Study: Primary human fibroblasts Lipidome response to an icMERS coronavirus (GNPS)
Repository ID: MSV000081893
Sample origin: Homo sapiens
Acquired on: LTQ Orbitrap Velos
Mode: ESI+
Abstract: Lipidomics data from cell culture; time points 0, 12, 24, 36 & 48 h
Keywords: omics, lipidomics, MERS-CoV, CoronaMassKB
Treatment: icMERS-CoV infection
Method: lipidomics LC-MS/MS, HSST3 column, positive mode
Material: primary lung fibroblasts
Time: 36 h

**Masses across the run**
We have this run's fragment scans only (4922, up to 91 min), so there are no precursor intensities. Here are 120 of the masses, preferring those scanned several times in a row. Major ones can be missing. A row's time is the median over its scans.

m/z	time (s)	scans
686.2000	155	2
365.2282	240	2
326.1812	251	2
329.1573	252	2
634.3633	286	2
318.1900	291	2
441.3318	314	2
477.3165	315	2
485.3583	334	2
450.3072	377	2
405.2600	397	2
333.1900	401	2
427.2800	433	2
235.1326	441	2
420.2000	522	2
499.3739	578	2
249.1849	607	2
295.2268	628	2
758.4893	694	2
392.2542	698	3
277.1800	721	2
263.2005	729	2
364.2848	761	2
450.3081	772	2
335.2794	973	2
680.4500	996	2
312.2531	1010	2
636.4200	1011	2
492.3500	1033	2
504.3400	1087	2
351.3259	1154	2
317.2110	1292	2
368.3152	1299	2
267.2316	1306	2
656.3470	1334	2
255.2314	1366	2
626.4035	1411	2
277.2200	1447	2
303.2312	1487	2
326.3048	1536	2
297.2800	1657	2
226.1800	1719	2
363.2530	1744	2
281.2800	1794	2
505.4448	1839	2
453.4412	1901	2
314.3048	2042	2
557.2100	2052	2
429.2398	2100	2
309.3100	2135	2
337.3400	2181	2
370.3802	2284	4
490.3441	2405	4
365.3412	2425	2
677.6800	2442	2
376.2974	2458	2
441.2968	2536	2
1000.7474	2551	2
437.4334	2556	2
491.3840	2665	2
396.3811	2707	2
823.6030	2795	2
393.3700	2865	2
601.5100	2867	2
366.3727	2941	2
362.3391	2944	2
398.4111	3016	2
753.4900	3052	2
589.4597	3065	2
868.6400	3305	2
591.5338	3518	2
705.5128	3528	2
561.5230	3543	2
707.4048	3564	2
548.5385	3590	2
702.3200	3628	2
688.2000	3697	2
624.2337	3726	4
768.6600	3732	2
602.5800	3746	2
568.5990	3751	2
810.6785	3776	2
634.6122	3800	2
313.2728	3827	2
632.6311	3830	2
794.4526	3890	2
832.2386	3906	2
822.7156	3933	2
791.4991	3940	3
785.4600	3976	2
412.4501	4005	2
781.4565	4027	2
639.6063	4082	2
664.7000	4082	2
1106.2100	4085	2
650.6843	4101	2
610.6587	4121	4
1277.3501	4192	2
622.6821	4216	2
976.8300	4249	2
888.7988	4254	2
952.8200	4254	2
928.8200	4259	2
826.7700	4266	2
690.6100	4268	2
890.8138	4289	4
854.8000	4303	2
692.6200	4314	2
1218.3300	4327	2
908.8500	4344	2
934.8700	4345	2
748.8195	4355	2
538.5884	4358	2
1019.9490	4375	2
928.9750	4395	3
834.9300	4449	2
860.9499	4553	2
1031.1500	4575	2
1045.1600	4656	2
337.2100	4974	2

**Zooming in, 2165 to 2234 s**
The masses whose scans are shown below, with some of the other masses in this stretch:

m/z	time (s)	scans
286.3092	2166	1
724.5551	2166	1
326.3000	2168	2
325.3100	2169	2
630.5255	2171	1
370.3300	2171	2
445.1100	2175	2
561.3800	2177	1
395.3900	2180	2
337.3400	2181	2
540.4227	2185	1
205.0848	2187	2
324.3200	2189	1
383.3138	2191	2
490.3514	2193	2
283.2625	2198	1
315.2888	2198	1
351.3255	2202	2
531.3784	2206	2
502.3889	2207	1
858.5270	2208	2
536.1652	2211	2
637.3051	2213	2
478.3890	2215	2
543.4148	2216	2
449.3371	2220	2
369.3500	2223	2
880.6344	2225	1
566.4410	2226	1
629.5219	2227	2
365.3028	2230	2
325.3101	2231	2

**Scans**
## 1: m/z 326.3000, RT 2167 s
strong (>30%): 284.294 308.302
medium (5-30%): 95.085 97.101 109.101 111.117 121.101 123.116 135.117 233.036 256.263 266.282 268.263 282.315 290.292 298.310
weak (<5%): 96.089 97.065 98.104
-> Low-mass fragments fit 123.116 C9H15+, 121.101 C9H13+, 111.117 C8H15+, 109.101 C8H13+, 97.101 C7H13+, 95.085 C7H11+. Formula: undetermined. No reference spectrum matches.

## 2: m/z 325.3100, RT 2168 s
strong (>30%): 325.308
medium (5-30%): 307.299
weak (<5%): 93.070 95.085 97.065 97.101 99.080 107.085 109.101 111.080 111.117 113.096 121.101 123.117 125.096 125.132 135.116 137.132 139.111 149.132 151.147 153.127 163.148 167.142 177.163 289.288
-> C21H41O2+; most likely C21H40O2 as [M+H]+. No structure assigned. Likely class: Fatty Acyls.
Peaks: 93.070 C7H9+; 95.085 C7H11+; 97.065 C6H9O+; 97.101 C7H13+; 99.080 C6H11O+; 107.085 C8H11+; 109.101 C8H13+; 111.080 C7H11O+; 111.117 C8H15+; 113.096 C7H13O+; 121.101 C9H13+; 123.117 C9H15+; 125.096 C8H13O+; 125.132 C9H17+; 135.116 C10H15+; 137.132 C10H17+; 139.111 C9H15O+; 149.132 C11H17+; 151.147 C11H19+; 153.127 C10H17O+; 163.148 C12H19+; 167.142 C11H19O+; 177.163 C13H21+; 289.288 C21H37+; 307.299 C21H39O+; 325.308 C21H41O2+ precursor

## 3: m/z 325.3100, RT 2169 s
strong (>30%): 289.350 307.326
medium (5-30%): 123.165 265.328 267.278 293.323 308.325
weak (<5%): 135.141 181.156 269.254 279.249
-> Composition C21H41O2+; not identified further. A better scan would help confirm this. Much of the strong signal is not assigned to this ion.

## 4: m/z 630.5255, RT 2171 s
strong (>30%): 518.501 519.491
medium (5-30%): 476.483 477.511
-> Reads as inorganic or metal-containing ion. A better scan would help confirm this.

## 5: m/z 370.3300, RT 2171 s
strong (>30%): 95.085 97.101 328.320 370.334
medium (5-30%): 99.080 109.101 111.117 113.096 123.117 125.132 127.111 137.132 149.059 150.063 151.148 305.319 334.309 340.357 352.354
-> C22H44NO3+; most likely C22H43NO3 as [M+H]+. No structure assigned.
Peaks: 95.085 C7H11+; 97.101 C7H13+; 99.080 C6H11O+; 109.101 C8H13+; 111.117 C8H15+; 113.096 C7H13O+; 123.117 C9H15+; 125.132 C9H17+; 127.111 C8H15O+; 137.132 C10H17+; 151.148 C11H19+; 328.320 C20H42NO2+; 334.309 C22H40NO+; 370.334 C22H44NO3+ precursor

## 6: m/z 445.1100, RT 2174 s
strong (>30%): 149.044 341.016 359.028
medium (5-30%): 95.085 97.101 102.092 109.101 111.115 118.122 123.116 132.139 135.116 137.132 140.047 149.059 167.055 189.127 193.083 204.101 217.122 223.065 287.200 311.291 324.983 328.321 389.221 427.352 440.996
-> Low-mass fragments fit 137.132 C10H17+, 135.116 C10H15+, 132.139 C7H18NO+, 123.116 C9H15+, 118.122 C6H16NO+, 111.115 C8H15+, 109.101 C8H13+, 97.101 C7H13+, 95.085 C7H11+. Formula candidates: C17H21N2O12+ 0.10. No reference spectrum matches.

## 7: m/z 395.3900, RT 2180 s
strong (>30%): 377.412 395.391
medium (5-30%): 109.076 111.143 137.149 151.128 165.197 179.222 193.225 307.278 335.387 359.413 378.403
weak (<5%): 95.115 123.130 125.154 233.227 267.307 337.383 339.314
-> Composition C26H51O2+; not identified further. A better scan would help confirm this. Much of the strong signal is not assigned to this ion.

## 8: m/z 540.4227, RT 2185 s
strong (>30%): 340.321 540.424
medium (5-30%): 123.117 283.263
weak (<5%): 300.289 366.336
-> Ion formula probably C31H58NO6+. A better scan would help confirm this.
Peaks: 123.117 C9H15+; 283.263 C18H35O2+; 300.289 C18H38NO2+; 340.321 C21H42NO2+; 366.336 C23H44NO2+; 540.424 C31H58NO6+ precursor
Candidates for C31H57NO6 [M+H]+, with the chance of each: CCCCCCCCCCCCCCCC(=O)OCCN1C(C)(C)CC(OC(=O)CCC(=O)O)CC1(C)C (in silico) (0.14); none of these (0.86)

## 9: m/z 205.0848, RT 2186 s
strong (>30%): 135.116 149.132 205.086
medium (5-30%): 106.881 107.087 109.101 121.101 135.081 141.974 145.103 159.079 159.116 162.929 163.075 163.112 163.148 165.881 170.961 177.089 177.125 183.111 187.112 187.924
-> Composition C12H13O3+; not identified further. A better scan would help confirm this.

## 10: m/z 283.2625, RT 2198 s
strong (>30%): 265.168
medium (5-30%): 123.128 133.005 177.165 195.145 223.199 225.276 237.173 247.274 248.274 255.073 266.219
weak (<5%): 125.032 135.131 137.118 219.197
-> Composition C18H35O2+; not identified further. A better scan would help confirm this.

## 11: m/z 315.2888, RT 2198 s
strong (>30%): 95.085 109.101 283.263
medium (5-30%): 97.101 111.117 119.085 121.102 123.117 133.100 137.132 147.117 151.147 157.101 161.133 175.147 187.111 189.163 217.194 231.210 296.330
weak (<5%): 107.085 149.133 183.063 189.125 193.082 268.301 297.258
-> Tentatively 2-methoxyethyl hexadecanoate, CCCCCCCCCCCCCCCC(=O)OCCOC or a related isomer (C19H38O3, [M+H]+).
Peaks: 95.085 C7H11+; 97.101 C7H13+; 107.085 C8H11+; 109.101 C8H13+; 111.117 C8H15+; 119.085 C9H11+; 121.102 C9H13+; 123.117 C9H15+; 133.100 C10H13+; 137.132 C10H17+; 147.117 C11H15+; 149.133 C11H17+; 151.147 C11H19+; 161.133 C12H17+; 217.194 C16H25+; 231.210 C17H27+; 283.263 C18H35O2+
Candidates for C19H38O3 [M+H]+, with the chance of each: 2-methoxyethyl hexadecanoate, CCCCCCCCCCCCCCCC(=O)OCCOC (0.18); none of these (0.82)

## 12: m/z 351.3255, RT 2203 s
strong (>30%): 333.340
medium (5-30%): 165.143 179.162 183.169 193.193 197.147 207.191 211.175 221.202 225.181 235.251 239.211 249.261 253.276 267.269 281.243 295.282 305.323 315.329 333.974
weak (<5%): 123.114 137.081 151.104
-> Composition C23H43O2+; not identified further. A better scan would help confirm this. Much of the strong signal is not assigned to this ion.

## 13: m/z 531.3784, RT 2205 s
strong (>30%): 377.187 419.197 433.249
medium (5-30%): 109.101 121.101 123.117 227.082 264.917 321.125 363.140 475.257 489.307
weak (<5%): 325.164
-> Low-mass fragments fit 123.117 C9H15+, 121.101 C9H13+, 109.101 C8H13+. Formula: undetermined. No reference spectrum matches.

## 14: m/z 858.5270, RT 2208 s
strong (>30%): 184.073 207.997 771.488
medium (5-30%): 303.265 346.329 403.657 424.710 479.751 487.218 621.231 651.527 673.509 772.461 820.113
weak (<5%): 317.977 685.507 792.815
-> Ion formula probably C46H78NNaO10P+. Likely class: Glycerophospholipids.
Peaks: 207.997 C3H8NNaO6P+; 303.265 C19H36NaO+; 346.329 C20H44NO3+; 487.218 C25H37NaO6P+

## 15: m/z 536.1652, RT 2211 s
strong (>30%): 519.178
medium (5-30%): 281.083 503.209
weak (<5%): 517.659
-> Reads as siloxane background ion. A better scan would help confirm this.

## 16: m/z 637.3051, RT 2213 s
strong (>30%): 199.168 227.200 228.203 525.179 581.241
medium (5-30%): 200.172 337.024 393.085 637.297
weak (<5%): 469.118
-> Losses from the precursor: C4H8 to 581.241. Formula candidates: C29H49O15+ 0.32. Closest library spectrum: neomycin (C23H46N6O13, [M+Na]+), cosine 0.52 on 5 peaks; too weak to name it.

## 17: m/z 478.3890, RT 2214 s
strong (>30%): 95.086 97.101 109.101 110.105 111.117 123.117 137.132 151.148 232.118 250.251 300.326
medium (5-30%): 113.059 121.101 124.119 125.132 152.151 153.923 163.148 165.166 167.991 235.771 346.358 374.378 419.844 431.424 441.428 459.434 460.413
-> Ion formula probably C29H52NO4+.
Peaks: 95.086 C7H11+; 97.101 C7H13+; 109.101 C8H13+; 111.117 C8H15+; 113.059 C6H9O2+; 121.101 C9H13+; 123.117 C9H15+; 125.132 C9H17+; 137.132 C10H17+; 151.148 C11H19+; 163.148 C12H19+; 250.251 C17H32N+; 300.326 C19H42NO+; 374.378 C26H48N+

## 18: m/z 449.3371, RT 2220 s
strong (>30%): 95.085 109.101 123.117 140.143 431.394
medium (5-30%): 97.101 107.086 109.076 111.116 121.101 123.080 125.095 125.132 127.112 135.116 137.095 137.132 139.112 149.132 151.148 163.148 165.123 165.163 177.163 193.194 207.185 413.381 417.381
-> Low-mass fragments fit 163.148 C12H19+, 151.148 C11H19+, 140.143 C9H18N+, 137.132 C10H17+, 135.116 C10H15+, 125.132 C9H17+, 123.117 C9H15+, 121.101 C9H13+, 111.116 C8H15+, 109.101 C8H13+, 109.076 C6H9N2+, 107.086 C8H11+, 97.101 C7H13+, 95.085 C7H11+. Formula candidates: C26H45N2O4+ 0.45. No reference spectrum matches.

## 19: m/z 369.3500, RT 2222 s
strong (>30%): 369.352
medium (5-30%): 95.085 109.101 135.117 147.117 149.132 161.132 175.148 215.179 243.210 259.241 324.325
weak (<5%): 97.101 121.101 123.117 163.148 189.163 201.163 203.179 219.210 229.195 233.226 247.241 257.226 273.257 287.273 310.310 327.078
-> C27H45+; most likely C27H46O as [M+H-H2O]+. No structure assigned. Likely class: Steroids and steroid derivatives.
Peaks: 95.085 C7H11+; 97.101 C7H13+; 109.101 C8H13+; 121.101 C9H13+; 123.117 C9H15+; 135.117 C10H15+; 147.117 C11H15+; 149.132 C11H17+; 161.132 C12H17+; 163.148 C12H19+; 175.148 C13H19+; 189.163 C14H21+; 201.163 C15H21+; 203.179 C15H23+; 215.179 C16H23+; 219.210 C16H27+; 229.195 C17H25+; 233.226 C17H29+; 243.210 C18H27+; 247.241 C18H31+; 257.226 C19H29+; 259.241 C19H31+; 273.257 C20H33+; 287.273 C21H35+; 369.352 C27H45+ precursor
Candidates, with the chance of each: 5-beta-cholestan-3-beta,6-beta-diol, CC(C)CCCC(C)C1CCC2C3CC(O)C4CC(O)CCC4(C)C3CCC12C as [M+H-2H2O]+ (0.04); Cholesterol, CC(C)CCCC(C)C1CCC2C3CC=C4CC(O)CCC4(C)C3CCC12C as [M+H-H2O]+ (0.03); CCCCCCC(C)C1CCC2C3CC=C4CC(O)CCC4(C)C3CCC12C as [M+H-H2O]+ (0.03); none of these (0.90)

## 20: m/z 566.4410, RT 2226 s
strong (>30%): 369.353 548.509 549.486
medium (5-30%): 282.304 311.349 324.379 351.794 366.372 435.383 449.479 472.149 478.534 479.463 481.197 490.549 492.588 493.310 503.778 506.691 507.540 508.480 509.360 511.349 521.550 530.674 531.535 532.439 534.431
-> Ion formula probably C33H60NO6+. Much of the strong signal is not assigned to this ion.

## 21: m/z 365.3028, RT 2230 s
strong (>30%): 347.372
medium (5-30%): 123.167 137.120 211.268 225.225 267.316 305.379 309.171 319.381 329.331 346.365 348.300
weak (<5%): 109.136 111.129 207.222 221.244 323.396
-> Ion formula probably C23H41O3+. A better scan would help confirm this.

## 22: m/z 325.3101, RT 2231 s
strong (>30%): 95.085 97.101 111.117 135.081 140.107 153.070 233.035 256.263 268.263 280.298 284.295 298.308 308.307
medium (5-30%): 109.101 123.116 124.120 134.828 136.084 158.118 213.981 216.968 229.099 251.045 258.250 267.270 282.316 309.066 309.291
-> Ion formula probably C21H41O2+. A better scan would help confirm this.

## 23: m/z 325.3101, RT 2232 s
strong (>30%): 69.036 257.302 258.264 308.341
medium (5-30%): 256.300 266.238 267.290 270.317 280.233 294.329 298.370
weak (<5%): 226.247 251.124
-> Ion formula probably C21H41O2+. A better scan would help confirm this. Much of the strong signal is not assigned to this ion.

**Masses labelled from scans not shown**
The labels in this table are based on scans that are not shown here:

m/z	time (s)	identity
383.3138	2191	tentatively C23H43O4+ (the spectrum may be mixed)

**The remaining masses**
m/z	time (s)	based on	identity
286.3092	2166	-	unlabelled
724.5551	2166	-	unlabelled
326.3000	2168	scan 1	unlabelled
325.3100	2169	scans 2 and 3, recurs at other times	probably C21H40O2 [M+H]+ (perhaps background, or a peak's tail)
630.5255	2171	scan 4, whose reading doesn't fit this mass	unlabelled
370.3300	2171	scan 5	probably C22H43NO3 [M+H]+
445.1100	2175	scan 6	unlabelled
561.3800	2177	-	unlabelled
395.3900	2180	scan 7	probably C26H51O2+ (the spectrum may be mixed)
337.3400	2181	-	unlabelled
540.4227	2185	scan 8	tentatively C31H58NO6+
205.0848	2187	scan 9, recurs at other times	probably C12H13O3+ (perhaps background, or a peak's tail)
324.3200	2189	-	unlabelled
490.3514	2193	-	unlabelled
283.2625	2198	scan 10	probably C18H35O2+
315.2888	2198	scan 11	tentatively 2-methoxyethyl hexadecanoate or an isomer, C19H38O3 [M+H]+, usually a lab contaminant
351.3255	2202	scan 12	probably C23H43O2+ (the spectrum may be mixed)
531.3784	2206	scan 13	unlabelled
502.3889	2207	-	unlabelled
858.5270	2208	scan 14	tentatively C46H78NNaO10P+
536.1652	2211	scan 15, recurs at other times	probably a siloxane background ion (perhaps background, or a peak's tail)
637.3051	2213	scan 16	unlabelled
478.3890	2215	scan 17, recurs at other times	tentatively C29H52NO4+ (perhaps background, or a peak's tail)
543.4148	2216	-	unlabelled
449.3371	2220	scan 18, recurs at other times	unlabelled (perhaps background, or a peak's tail)
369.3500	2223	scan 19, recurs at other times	probably C27H46O [M+H-H2O]+ (perhaps background, or a peak's tail)
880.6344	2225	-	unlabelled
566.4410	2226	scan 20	tentatively C33H60NO6+ (the spectrum may be mixed)
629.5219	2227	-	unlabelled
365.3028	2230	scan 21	tentatively C23H41O3+
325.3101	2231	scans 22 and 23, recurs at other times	tentatively C21H41O2+ (perhaps background, or a peak's tail)